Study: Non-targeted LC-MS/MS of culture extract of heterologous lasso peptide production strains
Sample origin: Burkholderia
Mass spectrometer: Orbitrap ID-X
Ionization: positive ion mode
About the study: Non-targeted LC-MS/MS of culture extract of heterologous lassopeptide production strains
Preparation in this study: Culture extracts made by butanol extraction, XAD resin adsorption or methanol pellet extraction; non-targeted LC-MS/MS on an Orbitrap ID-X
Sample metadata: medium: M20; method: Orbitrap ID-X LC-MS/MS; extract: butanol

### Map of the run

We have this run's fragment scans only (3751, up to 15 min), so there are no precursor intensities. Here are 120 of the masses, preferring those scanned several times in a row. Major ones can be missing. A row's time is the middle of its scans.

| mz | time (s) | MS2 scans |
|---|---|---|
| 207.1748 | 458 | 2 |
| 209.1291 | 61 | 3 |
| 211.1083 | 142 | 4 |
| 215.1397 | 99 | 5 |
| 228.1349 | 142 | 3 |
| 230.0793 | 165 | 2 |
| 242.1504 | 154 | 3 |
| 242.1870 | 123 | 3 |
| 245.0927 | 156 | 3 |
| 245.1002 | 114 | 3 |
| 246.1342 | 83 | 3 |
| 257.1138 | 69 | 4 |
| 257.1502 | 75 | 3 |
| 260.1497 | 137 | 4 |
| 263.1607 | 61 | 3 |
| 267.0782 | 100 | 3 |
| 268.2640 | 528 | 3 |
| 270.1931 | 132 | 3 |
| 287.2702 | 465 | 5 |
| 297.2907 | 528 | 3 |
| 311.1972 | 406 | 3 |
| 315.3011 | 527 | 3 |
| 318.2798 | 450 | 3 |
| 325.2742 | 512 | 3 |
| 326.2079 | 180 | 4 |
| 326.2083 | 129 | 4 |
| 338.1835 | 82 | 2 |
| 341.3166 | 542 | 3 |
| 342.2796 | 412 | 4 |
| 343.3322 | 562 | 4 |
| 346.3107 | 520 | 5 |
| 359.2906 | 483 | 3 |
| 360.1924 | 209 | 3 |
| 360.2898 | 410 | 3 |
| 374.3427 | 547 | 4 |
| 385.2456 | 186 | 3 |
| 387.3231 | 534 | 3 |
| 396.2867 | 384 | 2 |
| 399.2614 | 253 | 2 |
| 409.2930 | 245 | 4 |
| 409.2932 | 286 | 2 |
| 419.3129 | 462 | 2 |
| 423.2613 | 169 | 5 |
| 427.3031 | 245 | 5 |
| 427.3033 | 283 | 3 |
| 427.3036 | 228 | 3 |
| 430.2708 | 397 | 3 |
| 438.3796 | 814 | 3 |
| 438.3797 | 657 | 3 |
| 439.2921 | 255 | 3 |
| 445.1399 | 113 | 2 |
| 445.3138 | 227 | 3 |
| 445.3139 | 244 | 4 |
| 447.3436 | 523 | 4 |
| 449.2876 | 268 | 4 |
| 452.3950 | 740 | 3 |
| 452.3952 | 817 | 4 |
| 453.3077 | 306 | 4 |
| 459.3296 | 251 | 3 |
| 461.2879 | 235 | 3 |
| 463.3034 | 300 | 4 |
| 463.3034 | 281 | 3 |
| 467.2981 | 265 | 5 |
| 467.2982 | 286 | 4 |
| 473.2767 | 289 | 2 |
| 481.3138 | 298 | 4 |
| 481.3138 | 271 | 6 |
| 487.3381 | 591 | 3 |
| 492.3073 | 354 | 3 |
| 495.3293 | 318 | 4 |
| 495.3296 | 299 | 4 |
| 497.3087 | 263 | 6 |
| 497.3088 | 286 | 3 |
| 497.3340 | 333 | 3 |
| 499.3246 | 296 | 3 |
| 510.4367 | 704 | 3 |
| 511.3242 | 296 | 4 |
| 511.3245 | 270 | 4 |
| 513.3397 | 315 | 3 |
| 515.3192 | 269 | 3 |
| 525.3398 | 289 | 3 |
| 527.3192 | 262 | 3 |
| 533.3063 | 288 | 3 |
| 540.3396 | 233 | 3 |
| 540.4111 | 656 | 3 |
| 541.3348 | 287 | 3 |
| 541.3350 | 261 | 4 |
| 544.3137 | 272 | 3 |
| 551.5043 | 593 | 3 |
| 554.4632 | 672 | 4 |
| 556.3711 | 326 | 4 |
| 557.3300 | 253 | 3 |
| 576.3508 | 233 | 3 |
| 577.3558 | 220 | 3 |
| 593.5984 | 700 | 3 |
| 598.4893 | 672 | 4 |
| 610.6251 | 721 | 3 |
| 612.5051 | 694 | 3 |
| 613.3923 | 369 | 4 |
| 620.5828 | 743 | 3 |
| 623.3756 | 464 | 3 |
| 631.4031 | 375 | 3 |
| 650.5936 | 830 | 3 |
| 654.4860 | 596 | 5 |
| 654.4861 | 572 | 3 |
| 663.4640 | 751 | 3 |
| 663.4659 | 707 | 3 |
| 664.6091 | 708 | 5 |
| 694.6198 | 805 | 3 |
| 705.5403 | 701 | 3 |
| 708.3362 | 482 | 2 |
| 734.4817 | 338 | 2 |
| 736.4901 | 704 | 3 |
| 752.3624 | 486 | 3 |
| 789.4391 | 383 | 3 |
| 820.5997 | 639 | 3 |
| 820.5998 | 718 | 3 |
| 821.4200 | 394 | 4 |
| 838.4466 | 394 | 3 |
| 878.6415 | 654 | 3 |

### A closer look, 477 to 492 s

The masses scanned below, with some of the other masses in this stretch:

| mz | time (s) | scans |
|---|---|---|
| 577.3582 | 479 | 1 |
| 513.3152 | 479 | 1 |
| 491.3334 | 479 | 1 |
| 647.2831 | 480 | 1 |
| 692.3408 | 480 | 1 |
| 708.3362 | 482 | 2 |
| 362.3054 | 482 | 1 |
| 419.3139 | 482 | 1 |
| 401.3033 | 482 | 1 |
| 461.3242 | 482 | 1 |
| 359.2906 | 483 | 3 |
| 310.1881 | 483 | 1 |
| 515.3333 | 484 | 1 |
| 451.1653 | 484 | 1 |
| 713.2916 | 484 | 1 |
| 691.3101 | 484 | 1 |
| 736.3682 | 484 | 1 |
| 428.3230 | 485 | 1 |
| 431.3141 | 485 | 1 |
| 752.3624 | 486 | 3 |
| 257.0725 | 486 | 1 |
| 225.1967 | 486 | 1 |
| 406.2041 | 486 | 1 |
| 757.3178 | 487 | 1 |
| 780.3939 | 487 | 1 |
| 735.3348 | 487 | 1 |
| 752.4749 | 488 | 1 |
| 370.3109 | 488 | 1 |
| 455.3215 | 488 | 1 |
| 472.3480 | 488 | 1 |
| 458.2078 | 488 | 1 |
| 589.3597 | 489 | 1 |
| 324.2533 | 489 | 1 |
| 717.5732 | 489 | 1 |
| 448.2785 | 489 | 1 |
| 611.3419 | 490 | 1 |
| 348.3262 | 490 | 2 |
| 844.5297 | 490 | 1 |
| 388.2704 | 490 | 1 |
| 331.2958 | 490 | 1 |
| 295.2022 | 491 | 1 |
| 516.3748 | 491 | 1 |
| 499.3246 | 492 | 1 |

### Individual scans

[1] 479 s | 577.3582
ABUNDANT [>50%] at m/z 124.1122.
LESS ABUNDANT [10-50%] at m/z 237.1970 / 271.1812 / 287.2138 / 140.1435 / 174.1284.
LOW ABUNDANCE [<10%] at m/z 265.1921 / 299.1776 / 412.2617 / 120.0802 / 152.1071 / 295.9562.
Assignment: By mass alone: 174.1284 C12H16N+, 152.1071 C9H14NO+, 140.1435 C9H18N+, 124.1122 C8H14N+, 120.0802 C8H10N+.

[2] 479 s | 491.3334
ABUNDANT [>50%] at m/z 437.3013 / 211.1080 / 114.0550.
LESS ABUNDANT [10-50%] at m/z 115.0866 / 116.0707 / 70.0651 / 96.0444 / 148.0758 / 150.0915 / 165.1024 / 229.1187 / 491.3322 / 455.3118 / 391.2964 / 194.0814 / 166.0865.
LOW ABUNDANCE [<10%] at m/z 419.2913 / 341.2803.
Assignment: Likely formula C24H46N2O8 ([M+H]+, ion C24H47N2O8+).
Peaks:
  491.3322: C24H47N2O8+ precursor
  455.3118: C24H43N2O6+
  437.3013: C24H41N2O5+
  419.2913: C24H39N2O4+
  391.2964: C23H39N2O3+
  341.2803: C19H37N2O3+
  229.1187: C10H17N2O4+
  211.1080: C10H15N2O3+
  194.0814: C10H12NO3+
  166.0865: C9H12NO2+
  165.1024: C9H13N2O+
  150.0915: C9H12NO+
  148.0758: C9H10NO+
  116.0707: C5H10NO2+
  115.0866: C5H11N2O+
  114.0550: C5H8NO2+
  96.0444: C5H6NO+
  70.0651: C4H8N+

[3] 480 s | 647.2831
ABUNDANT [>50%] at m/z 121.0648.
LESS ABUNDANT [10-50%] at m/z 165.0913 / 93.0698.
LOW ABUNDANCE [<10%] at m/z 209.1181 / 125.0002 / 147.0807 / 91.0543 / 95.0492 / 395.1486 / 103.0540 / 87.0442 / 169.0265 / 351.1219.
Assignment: Tentative composition C30H48O13P+.
Possible structures for C30H47O13P [M+H]+ (probability):
  O=P(O)(OCCOCCOCCOCCOCCOc1ccccc1)OCCOCCOCCOCCOc1ccccc1 (in silico) 0.14
  other 0.86
Peaks:
  395.1486: C16H28O9P+
  209.1181: C12H17O3+
  165.0913: C10H13O2+
  147.0807: C10H11O+
  125.0002: C2H6O4P+
  121.0648: C8H9O+
  95.0492: C6H7O+
  93.0698: C7H9+
  91.0543: C7H7+

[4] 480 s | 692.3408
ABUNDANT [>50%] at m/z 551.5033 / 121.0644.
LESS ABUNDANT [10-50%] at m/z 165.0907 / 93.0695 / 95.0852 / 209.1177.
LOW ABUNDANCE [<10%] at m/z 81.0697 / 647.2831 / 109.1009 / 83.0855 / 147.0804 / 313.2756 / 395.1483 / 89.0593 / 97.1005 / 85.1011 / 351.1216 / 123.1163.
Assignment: By mass alone: 109.1009 C8H13+, 95.0852 C7H11+, 93.0695 C7H9+, 83.0855 C6H11+, 81.0697 C6H9+.

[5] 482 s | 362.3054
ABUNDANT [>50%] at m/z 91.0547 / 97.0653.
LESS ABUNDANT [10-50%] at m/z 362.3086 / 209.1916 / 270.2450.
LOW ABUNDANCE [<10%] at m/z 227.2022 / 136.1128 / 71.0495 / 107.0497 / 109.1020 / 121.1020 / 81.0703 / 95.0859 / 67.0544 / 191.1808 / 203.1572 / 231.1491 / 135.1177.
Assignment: The ion is C23H40NO2+. Likely class: Benzene and substituted derivatives.
Peaks:
  362.3086: C23H40NO2+ precursor
  136.1128: C9H14N+
  121.1020: C9H13+
  109.1020: C8H13+
  107.0497: C7H7O+
  97.0653: C6H9O+
  91.0547: C7H7+
  71.0495: C4H7O+

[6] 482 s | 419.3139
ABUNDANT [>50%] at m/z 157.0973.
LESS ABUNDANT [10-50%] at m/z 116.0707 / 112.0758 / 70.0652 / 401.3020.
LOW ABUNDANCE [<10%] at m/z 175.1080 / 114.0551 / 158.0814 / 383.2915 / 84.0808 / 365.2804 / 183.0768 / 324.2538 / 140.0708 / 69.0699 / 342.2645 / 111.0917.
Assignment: Tentative composition C21H43N2O6+.
Peaks:
  401.3020: C21H41N2O5+
  383.2915: C21H39N2O4+
  365.2804: C21H37N2O3+
  175.1080: C7H15N2O3+
  158.0814: C7H12NO3+
  157.0973: C7H13N2O2+
  116.0707: C5H10NO2+
  114.0551: C5H8NO2+
  112.0758: C6H10NO+
  84.0808: C5H10N+
  70.0652: C4H8N+

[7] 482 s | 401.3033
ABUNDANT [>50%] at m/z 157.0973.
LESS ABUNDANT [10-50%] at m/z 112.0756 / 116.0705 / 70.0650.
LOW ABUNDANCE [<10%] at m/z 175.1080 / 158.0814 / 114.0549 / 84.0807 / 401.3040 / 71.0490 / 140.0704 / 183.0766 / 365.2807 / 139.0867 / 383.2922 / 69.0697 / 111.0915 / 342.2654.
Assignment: Likely formula C21H40N2O5 ([M+H]+, ion C21H41N2O5+).
Peaks:
  401.3040: C21H41N2O5+ precursor
  175.1080: C7H15N2O3+
  158.0814: C7H12NO3+
  157.0973: C7H13N2O2+
  116.0705: C5H10NO2+
  114.0549: C5H8NO2+
  112.0756: C6H10NO+
  84.0807: C5H10N+
  70.0650: C4H8N+

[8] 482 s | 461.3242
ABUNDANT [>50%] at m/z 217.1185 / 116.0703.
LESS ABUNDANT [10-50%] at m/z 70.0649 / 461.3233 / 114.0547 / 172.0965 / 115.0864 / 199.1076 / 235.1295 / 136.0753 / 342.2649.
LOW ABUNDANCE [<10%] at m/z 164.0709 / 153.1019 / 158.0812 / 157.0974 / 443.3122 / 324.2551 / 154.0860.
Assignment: Likely formula C23H44N2O7 ([M+H]+, ion C23H45N2O7+).
Peaks:
  461.3233: C23H45N2O7+ precursor
  443.3122: C23H43N2O6+
  342.2649: C19H36NO4+
  235.1295: C9H19N2O5+
  217.1185: C9H17N2O4+
  199.1076: C9H15N2O3+
  172.0965: C8H14NO3+
  164.0709: C9H10NO2+
  158.0812: C7H12NO3+
  157.0974: C7H13N2O2+
  154.0860: C8H12NO2+
  153.1019: C8H13N2O+
  136.0753: C8H10NO+
  116.0703: C5H10NO2+
  115.0864: C5H11N2O+
  114.0547: C5H8NO2+
  70.0649: C4H8N+

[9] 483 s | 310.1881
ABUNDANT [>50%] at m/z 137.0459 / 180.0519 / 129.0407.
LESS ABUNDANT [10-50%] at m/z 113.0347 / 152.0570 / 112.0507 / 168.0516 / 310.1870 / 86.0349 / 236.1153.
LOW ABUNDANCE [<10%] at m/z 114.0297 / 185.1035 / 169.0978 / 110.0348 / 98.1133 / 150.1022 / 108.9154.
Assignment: Tentative composition C14H24N5O3+.
Peaks:
  310.1870: C14H24N5O3+ precursor
  185.1035: C7H13N4O2+
  180.0519: C6H6N5O2+
  169.0978: C8H13N2O2+
  168.0516: C5H6N5O2+
  152.0570: C5H6N5O+
  150.1022: C8H12N3+
  137.0459: C5H5N4O+
  114.0297: C3H4N3O2+
  113.0347: C4H5N2O2+
  112.0507: C4H6N3O+
  110.0348: C4H4N3O+

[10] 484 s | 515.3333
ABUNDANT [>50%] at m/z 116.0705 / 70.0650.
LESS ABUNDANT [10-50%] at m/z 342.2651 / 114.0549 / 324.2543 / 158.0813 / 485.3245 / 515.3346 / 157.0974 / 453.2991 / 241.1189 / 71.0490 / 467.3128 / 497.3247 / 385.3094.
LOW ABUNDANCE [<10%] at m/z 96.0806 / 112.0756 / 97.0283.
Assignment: Tentative composition C26H47N2O8+.
Peaks:
  515.3346: C26H47N2O8+ precursor
  497.3247: C26H45N2O7+
  485.3245: C25H45N2O7+
  467.3128: C25H43N2O6+
  342.2651: C19H36NO4+
  324.2543: C19H34NO3+
  241.1189: C11H17N2O4+
  158.0813: C7H12NO3+
  157.0974: C7H13N2O2+
  116.0705: C5H10NO2+
  114.0549: C5H8NO2+
  112.0756: C6H10NO+
  97.0283: C5H5O2+
  96.0806: C6H10N+
  71.0490: C4H7O+
  70.0650: C4H8N+

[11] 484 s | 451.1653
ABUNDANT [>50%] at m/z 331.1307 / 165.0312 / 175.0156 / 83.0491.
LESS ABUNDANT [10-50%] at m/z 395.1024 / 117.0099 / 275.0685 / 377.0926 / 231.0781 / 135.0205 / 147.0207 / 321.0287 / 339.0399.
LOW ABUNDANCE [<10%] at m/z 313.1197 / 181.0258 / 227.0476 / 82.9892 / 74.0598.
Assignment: Tentative composition C19H33O8P2+.
Peaks:
  395.1024: C15H25O8P2+
  377.0926: C15H23O7P2+
  339.0399: C11H17O8P2+
  321.0287: C11H15O7P2+
  313.1197: C15H22O5P+
  231.0781: C10H16O4P+
  227.0476: C10H12O4P+
  181.0258: C5H10O5P+
  175.0156: C6H8O4P+
  165.0312: C5H10O4P+
  147.0207: C5H8O3P+
  135.0205: C4H8O3P+
  83.0491: C5H7O+
  82.9892: H4O3P+

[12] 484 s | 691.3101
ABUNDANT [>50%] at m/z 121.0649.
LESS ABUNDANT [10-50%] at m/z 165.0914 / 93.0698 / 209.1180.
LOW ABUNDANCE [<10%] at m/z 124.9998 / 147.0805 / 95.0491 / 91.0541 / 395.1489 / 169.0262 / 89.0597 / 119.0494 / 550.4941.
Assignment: By mass alone: 121.0649 C8H9O+, 95.0491 C6H7O+, 93.0698 C7H9+. Candidate ion formulas, none certain: C37H48NaO11+, score 0.23.

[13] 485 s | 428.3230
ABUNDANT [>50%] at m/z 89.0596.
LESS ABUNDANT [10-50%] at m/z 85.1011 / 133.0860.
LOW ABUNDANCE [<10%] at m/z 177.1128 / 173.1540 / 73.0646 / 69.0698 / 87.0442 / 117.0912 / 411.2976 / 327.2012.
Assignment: Likely formula C20H42O8 ([M+NH4]+, ion C20H46NO8+). Likely class: Organooxygen compounds.
Possible structures for C20H42O8 [M+NH4]+ (probability):
  CCCCCCOCCOCCOCCOCCOCCOCCOCCO 0.47
  CCC(C)CCOCCOCCOCCOCCOCCOCCOCCO 0.12
  other 0.41
Peaks:
  177.1128: C8H17O4+
  173.1540: C10H21O2+
  133.0860: C6H13O3+
  117.0912: C6H13O2+
  89.0596: C4H9O2+
  87.0442: C4H7O2+
  85.1011: C6H13+
  73.0646: C4H9O+
  69.0698: C5H9+

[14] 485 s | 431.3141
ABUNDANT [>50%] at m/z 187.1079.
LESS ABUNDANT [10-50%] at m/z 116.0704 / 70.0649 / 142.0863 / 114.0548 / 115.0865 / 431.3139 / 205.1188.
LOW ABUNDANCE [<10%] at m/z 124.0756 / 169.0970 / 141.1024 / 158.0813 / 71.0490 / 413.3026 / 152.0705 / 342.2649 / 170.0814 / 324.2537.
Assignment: Likely formula C22H42N2O6 ([M+H]+, ion C22H43N2O6+). Likely class: Carboxylic acids and derivatives.
Peaks:
  431.3139: C22H43N2O6+ precursor
  413.3026: C22H41N2O5+
  205.1188: C8H17N2O4+
  187.1079: C8H15N2O3+
  169.0970: C8H13N2O2+
  158.0813: C7H12NO3+
  142.0863: C7H12NO2+
  141.1024: C7H13N2O+
  124.0756: C7H10NO+
  116.0704: C5H10NO2+
  115.0865: C5H11N2O+
  114.0548: C5H8NO2+
  71.0490: C4H7O+
  70.0649: C4H8N+

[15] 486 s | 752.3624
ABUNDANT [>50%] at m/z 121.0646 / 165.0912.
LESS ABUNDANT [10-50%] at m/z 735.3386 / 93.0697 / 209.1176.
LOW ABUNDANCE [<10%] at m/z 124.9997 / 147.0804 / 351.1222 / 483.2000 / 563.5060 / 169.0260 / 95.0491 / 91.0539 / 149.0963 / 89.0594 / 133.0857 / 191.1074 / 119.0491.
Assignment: By mass alone: 93.0697 C7H9+. Candidate ion formulas, none certain: C34H59NO15P+, score 0.30; C36H59KNO13+, score 0.13.

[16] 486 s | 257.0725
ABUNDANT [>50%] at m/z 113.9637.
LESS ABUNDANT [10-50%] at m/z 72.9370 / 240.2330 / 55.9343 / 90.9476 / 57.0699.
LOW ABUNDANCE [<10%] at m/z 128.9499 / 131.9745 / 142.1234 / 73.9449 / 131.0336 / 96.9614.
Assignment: Probably not a sample metabolite as such: iron adduct ion, FeC10H19NO3+.

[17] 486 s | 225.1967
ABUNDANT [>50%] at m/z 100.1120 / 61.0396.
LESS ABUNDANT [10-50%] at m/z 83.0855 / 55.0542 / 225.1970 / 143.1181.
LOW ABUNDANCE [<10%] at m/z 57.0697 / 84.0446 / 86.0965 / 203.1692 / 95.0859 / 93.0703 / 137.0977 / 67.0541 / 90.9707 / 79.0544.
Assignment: [M+H]+ of Dicyclohexylurea (C13H24N2O); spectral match. C1CCCC(NC(=O)NC2CCCCC2)C1. Belongs to Organic acids and derivatives / Organic carbonic acids and derivatives.
Peaks:
  225.1970: C13H25N2O+ precursor
  143.1181: C7H15N2O+ (piece *NC(=O)NC1CCCCC1)
  100.1120: C6H14N+ (piece *NC1CCCCC1)
  83.0855: C6H11+ (piece *C1CCCCC1)
  55.0542: C4H7+

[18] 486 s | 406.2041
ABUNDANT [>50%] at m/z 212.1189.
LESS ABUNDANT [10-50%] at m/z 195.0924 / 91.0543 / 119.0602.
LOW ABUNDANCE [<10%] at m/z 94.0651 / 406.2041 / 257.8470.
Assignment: The ion is C26H24N5+. Likely class: Benzene and substituted derivatives.
Peaks:
  406.2041: C26H24N5+ precursor
  212.1189: C13H14N3+
  195.0924: C13H11N2+
  119.0602: C7H7N2+
  94.0651: C6H8N+
  91.0543: C7H7+

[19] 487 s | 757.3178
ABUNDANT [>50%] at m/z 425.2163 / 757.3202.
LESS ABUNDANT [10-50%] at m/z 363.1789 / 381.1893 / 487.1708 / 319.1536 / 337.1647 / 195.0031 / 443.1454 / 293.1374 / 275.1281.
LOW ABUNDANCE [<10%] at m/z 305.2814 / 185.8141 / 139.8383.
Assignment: Candidate ion formulas, none certain: C38H49N2O14+, score 0.09.

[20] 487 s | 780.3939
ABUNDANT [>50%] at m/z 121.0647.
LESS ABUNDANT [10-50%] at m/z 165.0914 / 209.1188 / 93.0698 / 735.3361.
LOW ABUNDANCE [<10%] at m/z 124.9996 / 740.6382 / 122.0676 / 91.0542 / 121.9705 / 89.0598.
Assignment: Mass differences fit C2H7N to 735.3361. By mass alone: 121.0647 C8H9O+, 93.0698 C7H9+, 91.0542 C7H7+.

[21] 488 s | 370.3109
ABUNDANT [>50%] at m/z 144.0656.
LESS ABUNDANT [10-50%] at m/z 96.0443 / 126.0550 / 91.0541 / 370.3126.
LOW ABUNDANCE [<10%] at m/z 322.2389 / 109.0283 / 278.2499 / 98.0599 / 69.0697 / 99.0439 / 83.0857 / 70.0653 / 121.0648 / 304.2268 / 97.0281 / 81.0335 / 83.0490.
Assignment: Tentative composition C25H40NO+. A better scan would help confirm this. Some main peaks are unassigned, so the spectrum may be mixed.

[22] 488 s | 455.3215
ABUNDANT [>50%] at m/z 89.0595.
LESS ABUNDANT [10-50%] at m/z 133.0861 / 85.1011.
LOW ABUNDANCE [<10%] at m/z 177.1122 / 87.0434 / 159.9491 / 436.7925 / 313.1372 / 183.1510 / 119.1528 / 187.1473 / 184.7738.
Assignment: Likely formula C22H46O9 ([M+H]+, ion C22H47O9+). Likely class: Organooxygen compounds.
Possible structures for C22H46O9 [M+H]+ (probability):
  CCCCCCOCCOCCOCCOCCOCCOCCOCCOCCO 0.16
  CCC(C)CCOCCOCCOCCOCCOCCOCCOCCOCCO 0.04
  other 0.80
Peaks:
  187.1473: C14H19+
  177.1122: C8H17O4+
  133.0861: C6H13O3+
  89.0595: C4H9O2+
  87.0434: C4H7O2+
  85.1011: C6H13+

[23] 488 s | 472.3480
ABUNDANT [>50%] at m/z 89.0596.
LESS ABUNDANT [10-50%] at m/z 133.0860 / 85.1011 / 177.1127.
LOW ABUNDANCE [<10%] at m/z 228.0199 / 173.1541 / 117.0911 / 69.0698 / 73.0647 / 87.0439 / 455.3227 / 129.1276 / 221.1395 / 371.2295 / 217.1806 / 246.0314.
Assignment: Elutes with scan 22, and the two masses fit one molecule, C22H46O9, as [M+H]+ there and [M+NH4]+ here. [M+NH4]+ of C22H46O9; best candidate, uncertain: CCCCCCOCCOCCOCCOCCOCCOCCOCCOCCO. Likely class: Organooxygen compounds.
Possible structures for C22H46O9 [M+NH4]+ (probability):
  CCCCCCOCCOCCOCCOCCOCCOCCOCCOCCO 0.59
  CCC(C)CCOCCOCCOCCOCCOCCOCCOCCOCCO 0.08
  other 0.33
Peaks:
  177.1127: C8H17O4+
  173.1541: C10H21O2+
  133.0860: C6H13O3+
  117.0911: C6H13O2+
  89.0596: C4H9O2+
  87.0439: C4H7O2+
  85.1011: C6H13+
  73.0647: C4H9O+
  69.0698: C5H9+

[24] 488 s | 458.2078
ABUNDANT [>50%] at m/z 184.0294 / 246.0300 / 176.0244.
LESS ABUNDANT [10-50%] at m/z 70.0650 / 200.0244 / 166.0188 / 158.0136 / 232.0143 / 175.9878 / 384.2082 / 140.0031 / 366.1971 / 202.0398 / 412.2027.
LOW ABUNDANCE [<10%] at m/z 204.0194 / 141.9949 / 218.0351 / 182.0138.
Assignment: Mass differences fit CH2O2 to 412.2027, C2H2O3 to 384.2082. By mass alone: 70.0650 C4H8N+.

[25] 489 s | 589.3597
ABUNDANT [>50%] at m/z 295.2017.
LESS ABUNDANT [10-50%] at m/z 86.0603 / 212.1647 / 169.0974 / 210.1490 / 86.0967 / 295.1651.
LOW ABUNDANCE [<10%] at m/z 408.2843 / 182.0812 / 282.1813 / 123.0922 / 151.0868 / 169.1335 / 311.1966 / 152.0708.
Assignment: Tentative composition C31H49N4O7+. Another ion of the same compound would help confirm this.
Peaks:
  408.2843: C22H38N3O4+
  295.2017: C16H27N2O3+
  295.1651: C15H23N2O4+
  282.1813: C14H24N3O3+
  212.1647: C12H22NO2+
  210.1490: C12H20NO2+
  182.0812: C9H12NO3+
  169.0974: C8H13N2O2+
  86.0967: C5H12N+
  86.0603: C4H8NO+

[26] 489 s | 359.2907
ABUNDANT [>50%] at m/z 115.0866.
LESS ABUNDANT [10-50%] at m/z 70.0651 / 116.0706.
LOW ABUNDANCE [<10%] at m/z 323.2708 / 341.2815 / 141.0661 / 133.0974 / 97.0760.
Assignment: The ion is C19H39N2O4+. Likely class: Carboxylic acids and derivatives.
Peaks:
  323.2708: C19H35N2O2+
  116.0706: C5H10NO2+
  115.0866: C5H11N2O+
  70.0651: C4H8N+

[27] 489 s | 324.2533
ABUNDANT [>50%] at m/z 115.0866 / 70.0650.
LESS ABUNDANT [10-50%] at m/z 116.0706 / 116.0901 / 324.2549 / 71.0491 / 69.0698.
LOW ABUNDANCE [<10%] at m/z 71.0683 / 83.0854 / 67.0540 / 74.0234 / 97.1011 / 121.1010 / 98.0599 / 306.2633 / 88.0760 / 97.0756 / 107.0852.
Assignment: Tentative composition C19H34NO3+. Another ion of the same compound would help confirm this.
Peaks:
  324.2549: C19H34NO3+ precursor
  121.1010: C9H13+
  116.0706: C5H10NO2+
  97.1011: C7H13+
  83.0854: C6H11+
  74.0234: C2H4NO2+
  71.0491: C4H7O+
  70.0650: C4H8N+
  69.0698: C5H9+
  67.0540: C5H7+

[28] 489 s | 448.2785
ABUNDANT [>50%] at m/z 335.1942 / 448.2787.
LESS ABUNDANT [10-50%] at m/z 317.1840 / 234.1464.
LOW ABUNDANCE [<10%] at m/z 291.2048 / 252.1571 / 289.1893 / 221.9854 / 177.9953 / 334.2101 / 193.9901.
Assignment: Likely formula C22H39N3O5 ([M+Na]+, ion C22H39N3NaO5+). Likely class: Carboxylic acids and derivatives.
Peaks:
  448.2787: C22H39N3NaO5+ precursor
  335.1942: C16H28N2NaO4+
  317.1840: C16H26N2NaO3+
  291.2048: C15H28N2NaO2+
  289.1893: C15H26N2NaO2+
  252.1571: C12H23NNaO3+
  234.1464: C12H21NNaO2+

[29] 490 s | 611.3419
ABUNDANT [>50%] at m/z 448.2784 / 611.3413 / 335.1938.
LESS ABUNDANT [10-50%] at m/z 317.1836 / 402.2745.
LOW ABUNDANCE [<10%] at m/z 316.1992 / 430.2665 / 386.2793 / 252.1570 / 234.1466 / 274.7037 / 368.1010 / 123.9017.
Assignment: Tentative composition C31H48N4NaO7+.
Peaks:
  611.3413: C31H48N4NaO7+ precursor
  448.2784: C22H39N3NaO5+
  430.2665: C22H37N3NaO4+
  316.1992: C16H27N3NaO2+

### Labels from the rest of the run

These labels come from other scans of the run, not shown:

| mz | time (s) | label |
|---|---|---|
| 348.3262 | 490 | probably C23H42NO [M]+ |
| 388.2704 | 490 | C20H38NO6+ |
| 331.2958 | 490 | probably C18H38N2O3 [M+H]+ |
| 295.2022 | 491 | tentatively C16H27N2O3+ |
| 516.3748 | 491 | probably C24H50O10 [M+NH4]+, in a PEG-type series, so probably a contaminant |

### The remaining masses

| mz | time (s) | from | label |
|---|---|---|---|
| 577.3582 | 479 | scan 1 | not assigned |
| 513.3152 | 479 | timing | probably [M+Na]+ of the molecule that gives 491.3334 (C24H46N2O8) |
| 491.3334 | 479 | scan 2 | probably C24H46N2O8 [M+H]+ |
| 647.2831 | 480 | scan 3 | tentatively C30H48O13P+ |
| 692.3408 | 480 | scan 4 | not assigned |
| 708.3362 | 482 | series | probably an ethoxylated polymer, in a series with steps of C2H4O |
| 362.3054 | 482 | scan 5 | C23H40NO2+ |
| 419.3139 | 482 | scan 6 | tentatively C21H43N2O6+ |
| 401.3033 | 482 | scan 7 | probably C21H40N2O5 [M+H]+ |
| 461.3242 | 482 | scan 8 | probably C23H44N2O7 [M+H]+ |
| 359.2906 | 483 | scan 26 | C19H39N2O4+ |
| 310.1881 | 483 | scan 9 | tentatively C14H24N5O3+ |
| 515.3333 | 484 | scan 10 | tentatively C26H47N2O8+ |
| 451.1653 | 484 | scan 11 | tentatively C19H33O8P2+ |
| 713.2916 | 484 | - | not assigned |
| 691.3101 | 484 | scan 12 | not assigned |
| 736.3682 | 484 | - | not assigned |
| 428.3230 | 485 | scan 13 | probably C20H42O8 [M+NH4]+ |
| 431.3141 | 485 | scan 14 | probably C22H42N2O6 [M+H]+ |
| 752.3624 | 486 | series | probably an ethoxylated polymer, in a series with steps of C2H4O |
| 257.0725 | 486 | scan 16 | probably an iron adduct ion |
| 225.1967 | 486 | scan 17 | putatively Dicyclohexylurea, C13H24N2O [M+H]+, usually a lab contaminant |
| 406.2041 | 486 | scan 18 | C26H24N5+ |
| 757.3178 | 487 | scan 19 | not assigned |
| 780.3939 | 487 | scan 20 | not assigned |
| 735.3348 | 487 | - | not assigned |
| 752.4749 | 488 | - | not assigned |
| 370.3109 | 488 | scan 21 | tentatively C25H40NO+ (the spectrum may be mixed) |
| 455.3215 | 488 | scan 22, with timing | probably [M+H]+ of the molecule that gives 472.3480 (tentatively CCCCCCOCCOCCOCCOCCOCCOCCOCCOCCO), usually a lab contaminant |
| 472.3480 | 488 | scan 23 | tentatively CCCCCCOCCOCCOCCOCCOCCOCCOCCOCCO, C22H46O9 [M+NH4]+, usually a lab contaminant |
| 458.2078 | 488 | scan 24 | not assigned |
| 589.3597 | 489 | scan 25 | tentatively C31H49N4O7+ |
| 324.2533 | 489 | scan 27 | tentatively C19H34NO3+ |
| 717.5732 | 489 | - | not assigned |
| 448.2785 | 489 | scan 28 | probably C22H39N3O5 [M+Na]+ |
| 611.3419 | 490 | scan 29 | tentatively C31H48N4NaO7+ |
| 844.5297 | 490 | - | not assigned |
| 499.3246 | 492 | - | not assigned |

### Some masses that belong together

- At 479 s, 2 masses probably come from one molecule, C24H46N2O8: 491.3334 [M+H]+ and 513.3152 [M+Na]+.
- At 488 s, 2 masses probably come from one molecule, tentatively CCCCCCOCCOCCOCCOCCOCCOCCOCCOCCO (C22H46O9), usually a lab contaminant: 472.3480 [M+NH4]+ and 455.3215 [M+H]+.